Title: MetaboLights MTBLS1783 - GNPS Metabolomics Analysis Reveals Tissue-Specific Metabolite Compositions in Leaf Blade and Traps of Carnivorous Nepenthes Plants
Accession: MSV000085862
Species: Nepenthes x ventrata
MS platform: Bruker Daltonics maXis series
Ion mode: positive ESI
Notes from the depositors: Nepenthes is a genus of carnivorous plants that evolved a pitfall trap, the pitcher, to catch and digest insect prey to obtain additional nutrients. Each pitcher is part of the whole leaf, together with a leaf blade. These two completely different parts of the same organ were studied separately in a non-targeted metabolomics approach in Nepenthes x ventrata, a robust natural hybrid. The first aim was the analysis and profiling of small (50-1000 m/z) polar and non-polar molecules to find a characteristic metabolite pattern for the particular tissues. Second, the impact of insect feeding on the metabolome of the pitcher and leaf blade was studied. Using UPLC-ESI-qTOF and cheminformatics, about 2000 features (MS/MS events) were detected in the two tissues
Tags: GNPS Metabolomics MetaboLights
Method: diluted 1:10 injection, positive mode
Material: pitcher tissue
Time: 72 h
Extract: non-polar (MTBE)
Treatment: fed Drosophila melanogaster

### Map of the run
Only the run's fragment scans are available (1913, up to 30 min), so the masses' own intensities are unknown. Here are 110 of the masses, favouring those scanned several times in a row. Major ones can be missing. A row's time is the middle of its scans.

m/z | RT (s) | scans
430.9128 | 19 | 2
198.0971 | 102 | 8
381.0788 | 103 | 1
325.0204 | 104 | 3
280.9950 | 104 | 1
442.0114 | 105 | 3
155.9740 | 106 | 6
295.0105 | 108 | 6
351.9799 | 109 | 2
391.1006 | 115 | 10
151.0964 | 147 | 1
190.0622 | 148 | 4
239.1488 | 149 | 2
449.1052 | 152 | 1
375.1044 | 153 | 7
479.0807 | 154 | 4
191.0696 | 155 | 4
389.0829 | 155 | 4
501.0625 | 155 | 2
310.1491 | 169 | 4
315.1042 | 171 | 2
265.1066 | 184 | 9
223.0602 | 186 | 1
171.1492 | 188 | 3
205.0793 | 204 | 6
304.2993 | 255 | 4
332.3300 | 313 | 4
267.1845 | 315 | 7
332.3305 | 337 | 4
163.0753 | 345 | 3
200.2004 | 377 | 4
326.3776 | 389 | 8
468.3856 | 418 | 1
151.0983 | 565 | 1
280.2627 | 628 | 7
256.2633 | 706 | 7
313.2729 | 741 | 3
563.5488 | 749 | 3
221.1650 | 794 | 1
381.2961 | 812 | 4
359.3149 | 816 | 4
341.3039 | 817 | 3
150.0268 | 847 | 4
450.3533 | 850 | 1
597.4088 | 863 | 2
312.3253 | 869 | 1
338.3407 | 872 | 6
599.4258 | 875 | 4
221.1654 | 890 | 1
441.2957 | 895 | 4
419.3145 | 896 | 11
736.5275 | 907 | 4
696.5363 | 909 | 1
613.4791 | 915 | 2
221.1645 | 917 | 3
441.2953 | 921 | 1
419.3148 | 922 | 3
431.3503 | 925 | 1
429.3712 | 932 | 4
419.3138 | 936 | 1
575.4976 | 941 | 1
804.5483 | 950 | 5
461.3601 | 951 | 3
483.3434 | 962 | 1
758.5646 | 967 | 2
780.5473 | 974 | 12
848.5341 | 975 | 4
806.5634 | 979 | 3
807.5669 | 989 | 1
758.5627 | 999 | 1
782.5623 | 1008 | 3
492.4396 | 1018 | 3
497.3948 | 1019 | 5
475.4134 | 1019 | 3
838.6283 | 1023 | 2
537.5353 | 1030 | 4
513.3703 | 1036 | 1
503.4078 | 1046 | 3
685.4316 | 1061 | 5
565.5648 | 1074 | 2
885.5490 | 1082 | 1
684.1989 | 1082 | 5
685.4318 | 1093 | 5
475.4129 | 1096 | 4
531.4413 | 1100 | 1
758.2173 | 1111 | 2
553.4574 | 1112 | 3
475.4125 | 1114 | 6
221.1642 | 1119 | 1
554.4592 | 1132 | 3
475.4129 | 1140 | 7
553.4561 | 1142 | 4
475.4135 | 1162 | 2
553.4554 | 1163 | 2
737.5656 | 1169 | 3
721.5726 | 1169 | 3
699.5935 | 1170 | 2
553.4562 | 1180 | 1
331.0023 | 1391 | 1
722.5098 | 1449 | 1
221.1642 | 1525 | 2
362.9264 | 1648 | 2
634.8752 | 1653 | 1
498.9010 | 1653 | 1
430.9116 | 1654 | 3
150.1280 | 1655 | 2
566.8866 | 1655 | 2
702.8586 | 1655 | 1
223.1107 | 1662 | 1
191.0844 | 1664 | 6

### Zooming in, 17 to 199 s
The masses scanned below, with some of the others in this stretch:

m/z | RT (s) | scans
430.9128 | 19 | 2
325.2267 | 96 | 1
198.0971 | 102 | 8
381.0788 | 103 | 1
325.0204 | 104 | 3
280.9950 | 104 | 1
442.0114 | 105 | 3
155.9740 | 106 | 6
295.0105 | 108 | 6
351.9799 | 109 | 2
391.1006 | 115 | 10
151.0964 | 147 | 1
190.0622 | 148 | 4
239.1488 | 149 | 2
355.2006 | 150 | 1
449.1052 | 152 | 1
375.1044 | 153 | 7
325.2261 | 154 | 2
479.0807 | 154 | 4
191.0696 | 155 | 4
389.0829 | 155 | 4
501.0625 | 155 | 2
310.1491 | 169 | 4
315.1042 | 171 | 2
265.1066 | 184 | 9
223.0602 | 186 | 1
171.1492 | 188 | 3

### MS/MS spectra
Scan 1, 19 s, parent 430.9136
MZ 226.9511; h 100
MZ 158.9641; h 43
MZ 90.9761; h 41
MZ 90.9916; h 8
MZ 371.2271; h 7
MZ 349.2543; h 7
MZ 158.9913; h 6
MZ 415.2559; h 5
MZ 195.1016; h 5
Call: Likely salt cluster ion. Estimated probability 0.80.

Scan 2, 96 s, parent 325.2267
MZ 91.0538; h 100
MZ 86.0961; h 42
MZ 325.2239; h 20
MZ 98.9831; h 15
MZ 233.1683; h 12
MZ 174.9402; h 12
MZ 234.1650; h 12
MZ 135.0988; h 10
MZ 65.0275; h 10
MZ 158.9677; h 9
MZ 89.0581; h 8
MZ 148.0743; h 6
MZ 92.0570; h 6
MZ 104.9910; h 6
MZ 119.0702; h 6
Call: Likely Denatonium, CC[N+](CC)(CC(=O)Nc1c(C)cccc1C)Cc1ccccc1 (C21H29N2O, [M]+). Estimated probability 0.84. Likely class: Carboxylic acids and derivatives. This scan alone may not settle the call.
Peak formulas, by exact mass: 86.0961 = C5H12N+; 91.0538 = C7H7+ benzyl/tropylium; 325.2239 = precursor
Chance of each structure for C21H29N2O [M]+: Denatonium, CC[N+](CC)(CC(=O)Nc1c(C)cccc1C)Cc1ccccc1: 84%; something else: 16%

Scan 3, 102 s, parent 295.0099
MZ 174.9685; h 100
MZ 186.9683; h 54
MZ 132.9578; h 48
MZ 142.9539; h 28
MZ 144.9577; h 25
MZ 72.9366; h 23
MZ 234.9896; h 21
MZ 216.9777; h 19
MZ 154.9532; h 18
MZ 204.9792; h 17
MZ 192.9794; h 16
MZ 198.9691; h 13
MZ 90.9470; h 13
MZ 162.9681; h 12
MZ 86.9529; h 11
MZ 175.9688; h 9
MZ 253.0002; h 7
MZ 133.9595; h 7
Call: Likely inorganic or metal-containing ion. Estimated probability 0.80.

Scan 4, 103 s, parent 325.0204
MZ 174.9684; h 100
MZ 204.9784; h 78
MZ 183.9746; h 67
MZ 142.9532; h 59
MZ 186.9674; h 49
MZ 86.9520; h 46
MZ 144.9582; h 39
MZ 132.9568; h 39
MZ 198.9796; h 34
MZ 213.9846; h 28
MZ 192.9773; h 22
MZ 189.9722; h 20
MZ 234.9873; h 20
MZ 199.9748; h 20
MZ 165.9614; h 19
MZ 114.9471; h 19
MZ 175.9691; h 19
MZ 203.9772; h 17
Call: Likely inorganic or metal-containing ion. Estimated probability 0.65.

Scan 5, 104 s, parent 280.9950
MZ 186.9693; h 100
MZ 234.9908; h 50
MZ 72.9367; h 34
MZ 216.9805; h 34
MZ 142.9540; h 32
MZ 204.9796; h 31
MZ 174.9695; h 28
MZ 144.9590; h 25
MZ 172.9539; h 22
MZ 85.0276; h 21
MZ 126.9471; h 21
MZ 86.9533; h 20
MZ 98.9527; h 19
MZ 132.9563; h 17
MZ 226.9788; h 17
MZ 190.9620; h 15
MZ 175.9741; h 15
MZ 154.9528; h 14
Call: Mass differences fit CH2O2 to 234.9908, CH2O2 + H2O to 216.9805. Fragments with one fitting formula: 85.0276 C4H5O2+.

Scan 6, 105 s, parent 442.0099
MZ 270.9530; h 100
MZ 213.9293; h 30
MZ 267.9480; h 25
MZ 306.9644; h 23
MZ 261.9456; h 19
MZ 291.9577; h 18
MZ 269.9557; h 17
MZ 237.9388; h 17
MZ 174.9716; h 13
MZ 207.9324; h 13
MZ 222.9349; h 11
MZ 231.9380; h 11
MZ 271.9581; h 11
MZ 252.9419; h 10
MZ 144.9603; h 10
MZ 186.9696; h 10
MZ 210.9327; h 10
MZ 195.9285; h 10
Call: Likely inorganic or metal-containing ion. Estimated probability 0.65.

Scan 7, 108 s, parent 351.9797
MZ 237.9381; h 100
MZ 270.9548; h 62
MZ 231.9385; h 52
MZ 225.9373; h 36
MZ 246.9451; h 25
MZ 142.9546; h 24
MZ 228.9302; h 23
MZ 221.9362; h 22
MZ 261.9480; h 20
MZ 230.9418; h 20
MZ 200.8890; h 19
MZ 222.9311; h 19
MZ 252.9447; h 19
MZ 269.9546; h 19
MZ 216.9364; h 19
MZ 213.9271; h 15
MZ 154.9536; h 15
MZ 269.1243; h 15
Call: Likely inorganic or metal-containing ion. Estimated probability 0.65.

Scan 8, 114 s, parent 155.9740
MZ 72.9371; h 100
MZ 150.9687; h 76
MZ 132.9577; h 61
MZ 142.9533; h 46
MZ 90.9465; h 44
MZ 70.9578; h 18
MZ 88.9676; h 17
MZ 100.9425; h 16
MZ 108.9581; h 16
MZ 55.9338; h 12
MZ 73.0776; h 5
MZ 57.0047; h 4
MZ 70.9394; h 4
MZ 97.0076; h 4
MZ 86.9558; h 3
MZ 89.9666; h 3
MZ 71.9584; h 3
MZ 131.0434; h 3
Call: Likely inorganic or metal-containing ion. Estimated probability 0.80.

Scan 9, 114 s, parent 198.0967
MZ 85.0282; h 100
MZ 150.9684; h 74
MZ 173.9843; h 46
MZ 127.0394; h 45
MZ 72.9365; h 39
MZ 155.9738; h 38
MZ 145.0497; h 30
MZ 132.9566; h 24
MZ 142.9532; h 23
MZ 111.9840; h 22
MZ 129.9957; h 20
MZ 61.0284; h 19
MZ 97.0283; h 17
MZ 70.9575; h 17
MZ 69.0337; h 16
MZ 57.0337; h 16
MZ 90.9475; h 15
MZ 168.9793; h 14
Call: Likely inorganic or metal-containing ion. Estimated probability 0.80.

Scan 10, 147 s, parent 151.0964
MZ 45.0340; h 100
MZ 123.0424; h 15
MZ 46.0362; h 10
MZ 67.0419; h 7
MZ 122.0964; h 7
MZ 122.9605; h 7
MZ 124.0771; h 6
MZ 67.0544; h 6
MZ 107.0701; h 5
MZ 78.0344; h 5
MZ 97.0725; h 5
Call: The ion is C6H15O4+. This scan alone may not settle the call. Estimated probability 0.97.
Peak formulas, by exact mass: 45.0340 = C2H5O+; 67.0544 = C5H7+; 107.0701 = C4H11O3+ (C2H4O lost)
Chance of each structure for C6H14O4 [M+H]+: Triethylene glycol, OCCOCCOCCO: 14%; something else: 86%

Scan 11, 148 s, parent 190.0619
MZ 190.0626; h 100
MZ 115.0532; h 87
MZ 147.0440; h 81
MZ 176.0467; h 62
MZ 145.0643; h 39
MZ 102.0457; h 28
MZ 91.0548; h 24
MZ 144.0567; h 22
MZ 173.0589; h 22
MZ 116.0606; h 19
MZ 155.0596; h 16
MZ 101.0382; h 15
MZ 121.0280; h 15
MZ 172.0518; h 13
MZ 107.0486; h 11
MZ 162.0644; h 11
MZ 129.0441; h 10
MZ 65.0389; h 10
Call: Mass differences fit H2O to 172.0518, CH2O2 to 144.0567. Fragments with one fitting formula: 129.0441 C8H5N2+, 101.0382 C8H5+, 65.0389 C5H5+.

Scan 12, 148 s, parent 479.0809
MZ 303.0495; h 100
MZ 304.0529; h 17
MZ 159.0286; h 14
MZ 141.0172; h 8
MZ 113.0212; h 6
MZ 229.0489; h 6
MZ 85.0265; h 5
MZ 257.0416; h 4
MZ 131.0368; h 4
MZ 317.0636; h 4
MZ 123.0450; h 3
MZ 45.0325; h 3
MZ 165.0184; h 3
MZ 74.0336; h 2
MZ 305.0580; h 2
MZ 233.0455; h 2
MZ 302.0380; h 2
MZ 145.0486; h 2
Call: [M+H]+ of C21H18O13; a weak lead is Quercetin-3-O-glucuronide, O=C(O)C1OC(Oc2c(-c3ccc(O)c(O)c3)oc3cc(O)cc(O)c3c2=O)C(O)C(O)C1O or something close to it. Estimated probability 0.64. Likely class: Flavonoids. This scan alone may not settle the call.
Peak formulas, by exact mass: 141.0172 = C6H5O4+; 159.0286 = C6H7O5+; 229.0489 = C13H9O4+; 303.0495 = C15H11O7+
Chance of each structure for C21H18O13 [M+H]+: Quercetin-3-O-glucuronide, O=C(O)C1OC(Oc2c(-c3ccc(O)c(O)c3)oc3cc(O)cc(O)c3c2=O)C(O)C(O)C1O: 19%; something else: 81%

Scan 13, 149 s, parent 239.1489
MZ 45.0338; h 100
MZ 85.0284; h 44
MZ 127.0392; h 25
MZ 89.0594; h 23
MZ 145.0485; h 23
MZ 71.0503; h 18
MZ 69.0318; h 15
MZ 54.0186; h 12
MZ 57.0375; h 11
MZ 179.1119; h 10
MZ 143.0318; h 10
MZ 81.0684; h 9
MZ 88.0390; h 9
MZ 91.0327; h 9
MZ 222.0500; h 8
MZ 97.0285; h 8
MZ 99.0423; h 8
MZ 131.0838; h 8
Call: Fragments with one fitting formula: 89.0594 C4H9O2+, 88.0390 C3H6NO2+, 45.0338 C2H5O+. Candidate ion formulas, none certain: C10H23O6+, score 0.22.

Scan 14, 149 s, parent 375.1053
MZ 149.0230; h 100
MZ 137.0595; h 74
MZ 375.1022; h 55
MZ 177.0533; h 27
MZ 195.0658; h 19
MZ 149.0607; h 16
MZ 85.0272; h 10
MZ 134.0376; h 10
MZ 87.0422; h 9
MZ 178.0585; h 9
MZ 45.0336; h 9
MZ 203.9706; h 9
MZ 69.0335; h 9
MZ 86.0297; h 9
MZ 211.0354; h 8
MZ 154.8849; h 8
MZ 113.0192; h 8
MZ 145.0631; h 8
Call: Tentative composition C17H20NaO8+. This scan alone may not settle the call. Estimated probability 0.77.
Peak formulas, by exact mass: 45.0336 = C2H5O+; 69.0335 = C4H5O+; 137.0595 = C8H9O2+; 145.0631 = C8H10NaO+; 149.0230 = C8H5O3+; 211.0354 = C11H8NaO3+; 375.1022 = precursor

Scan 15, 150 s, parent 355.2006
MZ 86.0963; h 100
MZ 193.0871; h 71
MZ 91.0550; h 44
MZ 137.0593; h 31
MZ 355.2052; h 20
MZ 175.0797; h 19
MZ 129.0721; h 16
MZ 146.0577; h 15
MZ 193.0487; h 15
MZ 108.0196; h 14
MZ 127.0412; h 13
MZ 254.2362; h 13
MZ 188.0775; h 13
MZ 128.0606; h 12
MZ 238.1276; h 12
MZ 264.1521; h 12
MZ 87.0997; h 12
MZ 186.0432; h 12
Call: Tentative composition C21H27N2O3+.

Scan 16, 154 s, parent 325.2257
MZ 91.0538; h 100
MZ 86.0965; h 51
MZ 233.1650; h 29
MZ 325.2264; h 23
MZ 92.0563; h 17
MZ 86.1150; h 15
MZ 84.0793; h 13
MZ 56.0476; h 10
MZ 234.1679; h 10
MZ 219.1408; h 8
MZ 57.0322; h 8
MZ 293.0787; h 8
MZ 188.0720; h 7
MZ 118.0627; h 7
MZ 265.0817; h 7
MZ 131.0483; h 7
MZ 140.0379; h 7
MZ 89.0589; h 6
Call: The ion is C21H29N2O+. Estimated probability 0.99.
Peak formulas, by exact mass: 86.0965 = C5H12N+; 91.0538 = C7H7+; 131.0483 = C9H7O+; 233.1650 = C14H21N2O+ (C7H8 lost); 325.2264 = precursor

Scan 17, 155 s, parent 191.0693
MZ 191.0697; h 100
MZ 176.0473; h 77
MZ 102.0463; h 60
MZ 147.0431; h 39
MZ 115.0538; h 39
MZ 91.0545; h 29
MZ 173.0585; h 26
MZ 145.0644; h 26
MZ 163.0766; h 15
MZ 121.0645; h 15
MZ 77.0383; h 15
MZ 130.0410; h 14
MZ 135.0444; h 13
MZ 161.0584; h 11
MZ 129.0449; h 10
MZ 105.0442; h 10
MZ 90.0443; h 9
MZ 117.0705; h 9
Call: Likely formula C11H10O3 ([M+H]+, ion C11H11O3+). Estimated probability 0.93.
Peak formulas, by exact mass: 77.0383 = C6H5+; 91.0545 = C7H7+; 102.0463 = C8H6+•; 115.0538 = C9H7+ (C2H4O3 lost); 117.0705 = C9H9+ (C2H2O3 lost); 121.0645 = C8H9O+ (C3H2O2 lost); 130.0410 = C9H6O+•; 135.0444 = C8H7O2+ (C3H4O lost); 145.0644 = C10H9O+ (CH2O2 lost); 147.0431 = C9H7O2+ (C2H4O lost); 173.0585 = C11H9O2+ (H2O lost); 176.0473 = C10H8O3+•; 191.0697 = precursor

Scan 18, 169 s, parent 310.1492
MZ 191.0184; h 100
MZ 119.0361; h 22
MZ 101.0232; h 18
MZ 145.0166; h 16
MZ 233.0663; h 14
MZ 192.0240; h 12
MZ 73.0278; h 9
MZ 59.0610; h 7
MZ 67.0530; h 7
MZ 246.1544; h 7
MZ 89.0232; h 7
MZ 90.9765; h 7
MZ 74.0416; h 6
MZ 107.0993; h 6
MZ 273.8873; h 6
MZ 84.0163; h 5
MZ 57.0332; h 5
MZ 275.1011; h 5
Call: The ion is C12H24NO8+. This scan alone may not settle the call. Much of the strong signal is not assigned to this ion.

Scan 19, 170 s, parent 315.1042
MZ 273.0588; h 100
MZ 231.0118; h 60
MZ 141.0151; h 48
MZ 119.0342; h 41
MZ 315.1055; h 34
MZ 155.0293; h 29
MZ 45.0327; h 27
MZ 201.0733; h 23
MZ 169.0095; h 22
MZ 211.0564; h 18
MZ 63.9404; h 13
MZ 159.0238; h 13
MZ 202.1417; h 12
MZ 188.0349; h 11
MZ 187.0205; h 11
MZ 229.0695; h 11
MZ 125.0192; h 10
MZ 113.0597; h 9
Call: Tentative composition C12H20NaO8+. This scan alone may not settle the call. Estimated probability 0.75.
Peak formulas, by exact mass: 45.0327 = C2H5O+; 113.0597 = C6H9O2+; 119.0342 = C4H7O4+; 141.0151 = C4H6NaO4+; 169.0095 = C5H6NaO5+; 187.0205 = C5H8NaO6+; 201.0733 = C7H14NaO5+; 211.0564 = C8H12NaO5+; 229.0695 = C10H13O6+; 273.0588 = C9H14NaO8+ (C3H6 lost); 315.1055 = precursor

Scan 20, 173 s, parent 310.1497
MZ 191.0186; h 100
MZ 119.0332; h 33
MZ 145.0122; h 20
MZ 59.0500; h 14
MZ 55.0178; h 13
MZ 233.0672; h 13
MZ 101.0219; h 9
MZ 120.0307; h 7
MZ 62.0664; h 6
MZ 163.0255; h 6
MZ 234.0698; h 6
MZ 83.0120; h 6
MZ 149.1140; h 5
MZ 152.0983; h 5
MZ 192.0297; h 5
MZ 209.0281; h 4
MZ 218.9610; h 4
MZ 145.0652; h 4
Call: Tentative composition C12H24NO8+. This ion alone may not settle the call. Much of the strong signal is not assigned to this ion.

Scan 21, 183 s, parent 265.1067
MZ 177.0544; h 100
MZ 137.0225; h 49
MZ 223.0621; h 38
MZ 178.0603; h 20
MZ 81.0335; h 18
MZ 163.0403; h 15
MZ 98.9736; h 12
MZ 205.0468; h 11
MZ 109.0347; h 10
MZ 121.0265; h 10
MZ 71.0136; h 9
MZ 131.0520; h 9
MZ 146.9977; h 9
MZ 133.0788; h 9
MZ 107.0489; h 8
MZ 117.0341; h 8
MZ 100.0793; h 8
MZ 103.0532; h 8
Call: Tentative composition C14H17O5+. This scan alone may not settle the call. Estimated probability 0.78.
Peak formulas, by exact mass: 81.0335 = C5H5O+; 103.0532 = C8H7+; 107.0489 = C7H7O+; 117.0341 = C8H5O+; 137.0225 = C7H5O3+; 177.0544 = C10H9O3+ (C4H8O2 lost)

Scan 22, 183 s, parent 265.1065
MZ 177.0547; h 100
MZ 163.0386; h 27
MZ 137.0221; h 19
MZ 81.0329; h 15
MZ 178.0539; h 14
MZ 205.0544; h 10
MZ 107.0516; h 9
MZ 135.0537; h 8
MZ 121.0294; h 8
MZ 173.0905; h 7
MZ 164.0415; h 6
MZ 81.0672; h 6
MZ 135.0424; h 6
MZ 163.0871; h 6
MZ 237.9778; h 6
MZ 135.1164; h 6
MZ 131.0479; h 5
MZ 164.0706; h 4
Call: Tentative composition C14H17O5+. This scan alone may not settle the call. Estimated probability 0.78.
Peak formulas, by exact mass: 81.0329 = C5H5O+; 131.0479 = C9H7O+; 135.1164 = C10H15+; 137.0221 = C7H5O3+; 163.0386 = C9H7O3+; 177.0547 = C10H9O3+ (C4H8O2 lost)

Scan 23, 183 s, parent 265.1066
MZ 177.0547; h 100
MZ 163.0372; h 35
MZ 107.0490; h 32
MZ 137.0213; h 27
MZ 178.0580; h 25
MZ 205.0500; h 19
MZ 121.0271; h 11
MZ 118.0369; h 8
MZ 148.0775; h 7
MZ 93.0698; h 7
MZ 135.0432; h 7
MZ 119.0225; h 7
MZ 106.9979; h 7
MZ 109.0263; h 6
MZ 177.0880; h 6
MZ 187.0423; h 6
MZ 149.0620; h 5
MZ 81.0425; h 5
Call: Tentative composition C14H17O5+. This scan alone may not settle the call. Estimated probability 0.78.
Peak formulas, by exact mass: 93.0698 = C7H9+; 106.9979 = C2H3O5+; 107.0490 = C7H7O+; 135.0432 = C8H7O2+; 177.0547 = C10H9O3+ (C4H8O2 lost); 205.0500 = C11H9O4+ (C3H8O lost)

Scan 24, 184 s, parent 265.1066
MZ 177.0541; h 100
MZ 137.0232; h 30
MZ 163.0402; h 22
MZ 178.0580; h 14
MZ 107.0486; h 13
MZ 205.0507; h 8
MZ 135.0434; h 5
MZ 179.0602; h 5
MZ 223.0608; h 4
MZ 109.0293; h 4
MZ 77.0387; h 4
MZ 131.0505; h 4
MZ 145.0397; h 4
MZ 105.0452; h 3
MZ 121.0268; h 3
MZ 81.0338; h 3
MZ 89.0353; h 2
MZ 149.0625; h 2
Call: Tentative composition C14H17O5+. This scan alone may not settle the call. Estimated probability 0.78.
Peak formulas, by exact mass: 107.0486 = C7H7O+; 135.0434 = C8H7O2+; 137.0232 = C7H5O3+; 177.0541 = C10H9O3+ (C4H8O2 lost)

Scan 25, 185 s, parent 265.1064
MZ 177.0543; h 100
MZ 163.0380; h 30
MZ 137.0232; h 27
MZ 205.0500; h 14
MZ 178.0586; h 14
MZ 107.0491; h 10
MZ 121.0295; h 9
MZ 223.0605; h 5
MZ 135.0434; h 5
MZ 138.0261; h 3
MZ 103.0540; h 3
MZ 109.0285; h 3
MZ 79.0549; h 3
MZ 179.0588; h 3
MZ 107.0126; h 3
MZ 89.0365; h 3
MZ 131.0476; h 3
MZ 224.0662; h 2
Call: Likely formula C14H16O5 ([M+H]+, ion C14H17O5+). Estimated probability 0.97.
Peak formulas, by exact mass: 107.0491 = C7H7O+; 135.0434 = C8H7O2+; 137.0232 = C7H5O3+; 163.0380 = C9H7O3+; 177.0543 = C10H9O3+ (C4H8O2 lost); 205.0500 = C11H9O4+ (C3H8O lost); 223.0605 = C11H11O5+ (C3H6 lost)

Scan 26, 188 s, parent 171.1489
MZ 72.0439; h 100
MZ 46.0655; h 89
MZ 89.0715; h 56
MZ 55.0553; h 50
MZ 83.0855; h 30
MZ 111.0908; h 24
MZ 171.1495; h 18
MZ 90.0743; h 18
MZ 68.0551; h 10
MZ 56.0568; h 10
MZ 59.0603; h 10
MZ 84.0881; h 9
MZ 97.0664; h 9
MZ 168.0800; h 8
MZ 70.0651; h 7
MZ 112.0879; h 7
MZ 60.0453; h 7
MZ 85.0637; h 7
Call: Likely 3-Cyclohexyl-1,1-dimethylurea, CN(C)C(=O)NC1CCCCC1 (C9H18N2O, [M+H]+). Estimated probability 0.89. Likely class: Organic carbonic acids and derivatives.
Peak formulas, by exact mass: 46.0655 = C2H8N+; 59.0603 = C2H7N2+; 70.0651 = C4H8N+; 72.0439 = C3H6NO+ (C6H13N lost); 83.0855 = C6H11+ (C3H8N2O lost); 85.0637 = C5H9O+ (C4H10N2 lost); 89.0715 = C3H9N2O+ (C6H10 lost); 111.0908 = C6H11N2+ (C3H8O lost); 171.1495 = precursor
Chance of each structure for C9H18N2O [M+H]+: 3-Cyclohexyl-1,1-dimethylurea, CN(C)C(=O)NC1CCCCC1: 89%; something else: 11%

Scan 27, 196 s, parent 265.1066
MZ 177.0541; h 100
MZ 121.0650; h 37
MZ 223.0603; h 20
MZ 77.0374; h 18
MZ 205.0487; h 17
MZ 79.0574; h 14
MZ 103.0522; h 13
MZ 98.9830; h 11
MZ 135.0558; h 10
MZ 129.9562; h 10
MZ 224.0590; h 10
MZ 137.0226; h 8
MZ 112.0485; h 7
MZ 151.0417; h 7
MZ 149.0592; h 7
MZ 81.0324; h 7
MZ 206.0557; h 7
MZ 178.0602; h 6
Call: Likely formula C14H16O5 ([M+H]+, ion C14H17O5+). This scan alone may not settle the call. Estimated probability 0.91.
Peak formulas, by exact mass: 77.0374 = C6H5+; 81.0324 = C5H5O+; 121.0650 = C8H9O+; 137.0226 = C7H5O3+; 149.0592 = C9H9O2+; 177.0541 = C10H9O3+ (C4H8O2 lost); 205.0487 = C11H9O4+ (C3H8O lost); 223.0603 = C11H11O5+ (C3H6 lost)

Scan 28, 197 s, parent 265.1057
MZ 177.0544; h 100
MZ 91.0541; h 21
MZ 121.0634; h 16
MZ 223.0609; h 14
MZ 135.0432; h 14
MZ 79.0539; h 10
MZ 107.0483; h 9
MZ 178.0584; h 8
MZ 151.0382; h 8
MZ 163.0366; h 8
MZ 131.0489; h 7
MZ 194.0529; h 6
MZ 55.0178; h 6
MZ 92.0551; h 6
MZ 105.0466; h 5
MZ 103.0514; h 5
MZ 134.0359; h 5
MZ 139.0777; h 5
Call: Likely formula C14H16O5 ([M+H]+, ion C14H17O5+). Estimated probability 0.86.
Peak formulas, by exact mass: 55.0178 = C3H3O+; 79.0539 = C6H7+; 91.0541 = C7H7+; 107.0483 = C7H7O+; 131.0489 = C9H7O+; 135.0432 = C8H7O2+; 151.0382 = C8H7O3+; 177.0544 = C10H9O3+ (C4H8O2 lost)

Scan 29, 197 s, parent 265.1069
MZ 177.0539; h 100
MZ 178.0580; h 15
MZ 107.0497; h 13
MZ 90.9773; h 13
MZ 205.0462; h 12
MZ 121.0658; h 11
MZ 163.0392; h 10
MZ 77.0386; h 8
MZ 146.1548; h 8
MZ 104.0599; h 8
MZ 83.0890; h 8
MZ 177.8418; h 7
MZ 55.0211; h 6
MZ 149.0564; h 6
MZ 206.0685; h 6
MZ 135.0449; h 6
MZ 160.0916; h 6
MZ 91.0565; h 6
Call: Likely formula C14H16O5 ([M+H]+, ion C14H17O5+). This scan alone may not settle the call. Estimated probability 0.82.
Peak formulas, by exact mass: 77.0386 = C6H5+; 107.0497 = C7H7O+; 163.0392 = C9H7O3+; 177.0539 = C10H9O3+ (C4H8O2 lost)

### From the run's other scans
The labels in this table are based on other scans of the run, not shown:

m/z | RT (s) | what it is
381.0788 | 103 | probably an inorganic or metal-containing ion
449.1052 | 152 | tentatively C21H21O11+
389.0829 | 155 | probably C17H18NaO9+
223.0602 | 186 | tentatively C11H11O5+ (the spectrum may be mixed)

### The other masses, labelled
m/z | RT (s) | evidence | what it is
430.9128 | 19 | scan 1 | probably a salt cluster ion
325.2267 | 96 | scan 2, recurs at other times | likely Denatonium, C21H29N2O [M]+, usually a lab contaminant (perhaps background, or a peak's tail)
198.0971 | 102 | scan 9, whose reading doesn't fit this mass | unknown
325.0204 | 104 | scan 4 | probably an inorganic or metal-containing ion
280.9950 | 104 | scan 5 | unknown
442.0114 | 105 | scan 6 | probably an inorganic or metal-containing ion
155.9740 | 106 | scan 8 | probably an inorganic or metal-containing ion
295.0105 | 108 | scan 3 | probably an inorganic or metal-containing ion
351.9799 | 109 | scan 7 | probably an inorganic or metal-containing ion
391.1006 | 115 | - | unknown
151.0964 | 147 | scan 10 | probably C6H15O4+
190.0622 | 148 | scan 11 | unknown
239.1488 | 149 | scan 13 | unknown
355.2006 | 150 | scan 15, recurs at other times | tentatively C21H27N2O3+ (perhaps background, or a peak's tail)
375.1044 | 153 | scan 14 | tentatively C17H20NaO8+
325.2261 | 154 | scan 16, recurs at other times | C21H29N2O+ (perhaps background, or a peak's tail)
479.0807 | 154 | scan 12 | tentatively Quercetin-3-O-glucuronide or an isomer, C21H18O13 [M+H]+
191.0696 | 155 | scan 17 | probably C11H10O3 [M+H]+
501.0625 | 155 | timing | probably [M+Na]+ of the molecule that gives 479.0807 (tentatively Quercetin-3-O-glucuronide or an isomer)
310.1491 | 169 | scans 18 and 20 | probably C12H24NO8+ (the spectrum may be mixed)
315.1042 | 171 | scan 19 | tentatively C12H20NaO8+
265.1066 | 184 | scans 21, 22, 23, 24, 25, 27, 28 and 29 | probably C14H16O5 [M+H]+
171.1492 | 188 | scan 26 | likely 3-Cyclohexyl-1,1-dimethylurea, C9H18N2O [M+H]+

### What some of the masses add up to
- At 154 s, 2 masses probably come from one molecule, tentatively Quercetin-3-O-glucuronide or an isomer (C21H18O13): 479.0807 [M+H]+ and 501.0625 [M+Na]+.